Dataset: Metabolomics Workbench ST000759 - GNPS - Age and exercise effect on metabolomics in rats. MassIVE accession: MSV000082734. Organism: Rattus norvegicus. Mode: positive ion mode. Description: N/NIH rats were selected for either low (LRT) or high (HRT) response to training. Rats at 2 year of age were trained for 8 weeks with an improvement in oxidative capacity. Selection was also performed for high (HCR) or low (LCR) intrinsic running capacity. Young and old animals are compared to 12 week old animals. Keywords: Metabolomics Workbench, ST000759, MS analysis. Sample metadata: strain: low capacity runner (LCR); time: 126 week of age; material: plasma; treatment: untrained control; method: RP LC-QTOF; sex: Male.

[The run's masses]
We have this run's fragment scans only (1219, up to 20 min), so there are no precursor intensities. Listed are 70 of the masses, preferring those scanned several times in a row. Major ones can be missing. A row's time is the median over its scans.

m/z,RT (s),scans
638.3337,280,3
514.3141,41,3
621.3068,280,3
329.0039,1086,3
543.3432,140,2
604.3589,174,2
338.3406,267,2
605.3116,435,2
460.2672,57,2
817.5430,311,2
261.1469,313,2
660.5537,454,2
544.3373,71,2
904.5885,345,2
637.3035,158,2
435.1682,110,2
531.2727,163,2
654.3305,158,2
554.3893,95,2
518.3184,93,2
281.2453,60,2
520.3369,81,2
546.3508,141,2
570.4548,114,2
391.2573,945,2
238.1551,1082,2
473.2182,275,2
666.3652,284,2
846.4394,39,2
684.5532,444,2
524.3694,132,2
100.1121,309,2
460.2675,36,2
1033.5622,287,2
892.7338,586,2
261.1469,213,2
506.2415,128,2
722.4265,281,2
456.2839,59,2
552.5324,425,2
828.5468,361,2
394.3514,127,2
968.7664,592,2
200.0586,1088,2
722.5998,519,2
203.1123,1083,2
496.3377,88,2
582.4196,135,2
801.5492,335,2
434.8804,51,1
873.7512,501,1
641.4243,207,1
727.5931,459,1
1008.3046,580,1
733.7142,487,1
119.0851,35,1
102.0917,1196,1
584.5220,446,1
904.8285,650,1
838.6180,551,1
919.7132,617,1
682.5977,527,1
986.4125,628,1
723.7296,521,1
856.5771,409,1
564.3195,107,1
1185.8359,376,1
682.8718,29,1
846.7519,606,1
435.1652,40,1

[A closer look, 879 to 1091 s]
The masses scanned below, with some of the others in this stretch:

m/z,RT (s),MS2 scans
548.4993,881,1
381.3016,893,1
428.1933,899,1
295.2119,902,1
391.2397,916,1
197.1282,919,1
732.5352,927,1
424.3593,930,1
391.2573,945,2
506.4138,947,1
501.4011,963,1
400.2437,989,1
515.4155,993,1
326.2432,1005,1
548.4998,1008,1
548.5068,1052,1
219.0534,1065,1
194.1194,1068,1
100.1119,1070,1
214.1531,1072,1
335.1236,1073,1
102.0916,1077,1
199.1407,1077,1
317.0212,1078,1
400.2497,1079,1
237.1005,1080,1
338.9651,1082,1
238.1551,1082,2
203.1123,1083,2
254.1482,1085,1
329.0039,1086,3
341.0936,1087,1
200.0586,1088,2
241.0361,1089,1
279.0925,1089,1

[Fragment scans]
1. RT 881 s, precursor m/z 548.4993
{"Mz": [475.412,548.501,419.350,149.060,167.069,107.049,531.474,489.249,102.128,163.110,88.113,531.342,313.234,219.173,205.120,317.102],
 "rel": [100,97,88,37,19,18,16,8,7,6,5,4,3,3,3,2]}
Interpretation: Likely Irganox 1076, CCCCCCCCCCCCCCCCCCOC(=O)CCc1cc(C(C)(C)C)c(O)c(C(C)(C)C)c1 or a close isomer (C35H62O3, [M+NH4]+). Likely class: Fatty Acyls.
Possible structures for C35H62O3 [M+NH4]+ (probability): Irganox 1076, CCCCCCCCCCCCCCCCCCOC(=O)CCc1cc(C(C)(C)C)c(O)c(C(C)(C)C)c1 38% | octadecyl 3-(2,3-ditert-butyl-4-hydroxyphenyl)propanoate, CCCCCCCCCCCCCCCCCCOC(=O)CCc1ccc(O)c(C(C)(C)C)c1C(C)(C)C 3% | other 59%
Peak formulas, by exact mass: 548.501 C35H66NO3+ precursor | 531.474 C35H63O3+ loss of NH3 | 475.412 C31H55O3+ loss of C4H11N | 419.350 C27H47O3+ | 167.069 C9H11O3+ | 149.060 C9H9O2+ | 107.049 C7H7O+

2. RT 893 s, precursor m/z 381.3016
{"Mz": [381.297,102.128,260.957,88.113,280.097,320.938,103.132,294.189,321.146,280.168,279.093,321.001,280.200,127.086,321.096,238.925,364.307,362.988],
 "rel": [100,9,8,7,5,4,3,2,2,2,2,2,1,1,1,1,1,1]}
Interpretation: By mass alone: 102.128 C6H16N+, 88.113 C5H14N+. No formula scored well. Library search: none.

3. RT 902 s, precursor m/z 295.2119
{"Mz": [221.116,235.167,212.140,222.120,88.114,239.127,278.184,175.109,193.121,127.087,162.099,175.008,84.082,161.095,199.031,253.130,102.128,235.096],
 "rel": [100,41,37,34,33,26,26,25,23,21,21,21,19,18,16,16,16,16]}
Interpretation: Tentative formulas, best first: C15H27N4O2+ 0.71. The first would be C15H26N4O2 as [M+H]+. Assuming C15H27N4O2+: fragments: 212.140 C10H18N3O2+, 161.095 C11H13O+, 127.087 C6H11N2O+, 102.128 C6H16N+. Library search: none.

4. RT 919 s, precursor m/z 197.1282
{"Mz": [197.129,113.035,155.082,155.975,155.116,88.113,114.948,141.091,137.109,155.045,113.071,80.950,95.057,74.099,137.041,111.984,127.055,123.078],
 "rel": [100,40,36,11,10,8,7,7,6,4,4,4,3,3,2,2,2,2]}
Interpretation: Tentative composition C10H17N2O2+. This spectrum alone may not be enough to confirm it.
Peak formulas, by exact mass: 197.129 C10H17N2O2+ precursor | 155.082 C7H11N2O2+ loss of C3H6 | 141.091 C8H13O2+ loss of C2H4N2 | 113.071 C5H9N2O+ loss of C5H8O | 113.035 C4H5N2O2+ loss of C6H12 | 88.113 C5H14N+

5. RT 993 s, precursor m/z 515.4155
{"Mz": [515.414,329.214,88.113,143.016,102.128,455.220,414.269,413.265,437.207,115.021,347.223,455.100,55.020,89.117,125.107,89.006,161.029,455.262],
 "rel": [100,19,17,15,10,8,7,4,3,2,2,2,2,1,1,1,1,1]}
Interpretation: By mass alone: 125.107 C7H13N2+, 102.128 C6H16N+. No formula scored well. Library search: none.

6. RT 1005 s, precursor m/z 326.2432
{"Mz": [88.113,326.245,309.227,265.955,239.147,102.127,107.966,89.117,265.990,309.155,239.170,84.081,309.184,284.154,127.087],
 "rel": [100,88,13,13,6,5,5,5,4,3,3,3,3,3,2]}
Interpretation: By mass alone: 102.127 C6H16N+, 88.113 C5H14N+. Tentative formulas, best first: C15H37NO4P+ 0.10; C17H32N3O3+ 0.10. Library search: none.

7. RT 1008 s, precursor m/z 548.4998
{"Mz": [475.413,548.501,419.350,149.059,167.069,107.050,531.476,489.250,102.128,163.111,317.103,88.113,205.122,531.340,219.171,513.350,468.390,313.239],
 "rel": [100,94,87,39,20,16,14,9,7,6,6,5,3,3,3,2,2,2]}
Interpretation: Likely Irganox 1076, CCCCCCCCCCCCCCCCCCOC(=O)CCc1cc(C(C)(C)C)c(O)c(C(C)(C)C)c1 or a close isomer (C35H62O3, [M+NH4]+). Likely class: Fatty Acyls.
Possible structures for C35H62O3 [M+NH4]+ (probability): Irganox 1076, CCCCCCCCCCCCCCCCCCOC(=O)CCc1cc(C(C)(C)C)c(O)c(C(C)(C)C)c1 38% | octadecyl 3-(2,3-ditert-butyl-4-hydroxyphenyl)propanoate, CCCCCCCCCCCCCCCCCCOC(=O)CCc1ccc(O)c(C(C)(C)C)c1C(C)(C)C 3% | other 59%
Peak formulas, by exact mass: 548.501 C35H66NO3+ precursor | 531.476 C35H63O3+ loss of NH3 | 475.413 C31H55O3+ loss of C4H11N | 419.350 C27H47O3+ | 163.111 C11H15O+ | 149.059 C9H9O2+ | 107.050 C7H7O+

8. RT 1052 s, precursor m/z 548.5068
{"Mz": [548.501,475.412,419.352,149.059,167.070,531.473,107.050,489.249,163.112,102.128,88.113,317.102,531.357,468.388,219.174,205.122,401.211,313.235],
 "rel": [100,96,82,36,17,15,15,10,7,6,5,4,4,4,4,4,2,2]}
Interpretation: By mass alone: 163.112 C11H15O+, 107.050 C7H7O+, 102.128 C6H16N+, 88.113 C5H14N+. No formula scored well. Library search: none.

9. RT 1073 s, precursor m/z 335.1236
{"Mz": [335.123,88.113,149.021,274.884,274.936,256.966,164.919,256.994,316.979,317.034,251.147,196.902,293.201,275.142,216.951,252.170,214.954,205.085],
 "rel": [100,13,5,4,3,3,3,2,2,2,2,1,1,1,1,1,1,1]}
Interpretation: The ion is C19H20NaO4+. Another ion of the same compound would help confirm this.

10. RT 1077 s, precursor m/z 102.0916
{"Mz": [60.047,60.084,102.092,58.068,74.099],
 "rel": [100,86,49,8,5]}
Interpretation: Tentative composition C5H12NO+.

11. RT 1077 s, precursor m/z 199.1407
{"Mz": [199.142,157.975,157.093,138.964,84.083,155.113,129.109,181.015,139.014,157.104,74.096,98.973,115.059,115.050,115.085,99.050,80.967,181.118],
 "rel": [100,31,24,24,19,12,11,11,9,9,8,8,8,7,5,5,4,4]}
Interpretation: By mass alone: 74.096 C4H12N+. No formula scored well. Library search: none.

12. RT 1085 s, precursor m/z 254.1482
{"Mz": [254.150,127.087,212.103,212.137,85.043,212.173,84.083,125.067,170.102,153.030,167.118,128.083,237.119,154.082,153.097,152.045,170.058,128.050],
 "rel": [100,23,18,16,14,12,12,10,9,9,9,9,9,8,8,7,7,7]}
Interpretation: Mass differences fit C3H6 to 212.103. By mass alone: 152.045 C6H6N3O2+. No formula scored well. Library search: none.

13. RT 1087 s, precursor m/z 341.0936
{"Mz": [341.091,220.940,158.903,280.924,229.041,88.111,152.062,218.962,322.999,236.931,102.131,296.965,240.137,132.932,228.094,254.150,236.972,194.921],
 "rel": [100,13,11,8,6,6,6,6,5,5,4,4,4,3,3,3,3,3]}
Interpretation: By mass alone: 88.111 C5H14N+. No formula scored well. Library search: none.

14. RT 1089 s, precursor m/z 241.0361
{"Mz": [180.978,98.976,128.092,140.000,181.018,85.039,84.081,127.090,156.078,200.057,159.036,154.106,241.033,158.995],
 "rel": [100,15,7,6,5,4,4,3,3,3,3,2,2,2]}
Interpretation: Reads as metal adduct ion.

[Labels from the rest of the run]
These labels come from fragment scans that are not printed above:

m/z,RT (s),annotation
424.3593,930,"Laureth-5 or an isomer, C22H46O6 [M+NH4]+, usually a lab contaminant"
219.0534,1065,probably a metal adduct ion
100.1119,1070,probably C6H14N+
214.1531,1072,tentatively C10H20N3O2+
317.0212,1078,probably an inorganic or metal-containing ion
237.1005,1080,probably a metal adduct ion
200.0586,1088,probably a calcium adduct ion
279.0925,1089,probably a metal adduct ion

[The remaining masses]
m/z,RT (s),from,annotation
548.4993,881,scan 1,"likely Irganox 1076 or an isomer, C35H62O3 [M+NH4]+, usually a lab contaminant"
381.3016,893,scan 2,unknown
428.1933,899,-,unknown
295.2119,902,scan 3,unknown
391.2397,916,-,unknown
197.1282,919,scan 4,tentatively C10H17N2O2+
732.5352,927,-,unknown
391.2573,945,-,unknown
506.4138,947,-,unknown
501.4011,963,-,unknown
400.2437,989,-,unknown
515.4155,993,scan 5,unknown
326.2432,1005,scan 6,unknown
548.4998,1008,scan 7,"likely Irganox 1076 or an isomer, C35H62O3 [M+NH4]+, usually a lab contaminant"
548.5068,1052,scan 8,unknown
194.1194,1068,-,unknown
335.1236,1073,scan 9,probably C19H20NaO4+
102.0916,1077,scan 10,tentatively C5H12NO+
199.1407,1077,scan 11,unknown
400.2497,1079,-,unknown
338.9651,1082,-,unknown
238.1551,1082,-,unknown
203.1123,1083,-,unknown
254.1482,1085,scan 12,unknown
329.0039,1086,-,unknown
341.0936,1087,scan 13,unknown
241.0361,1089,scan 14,probably a metal adduct ion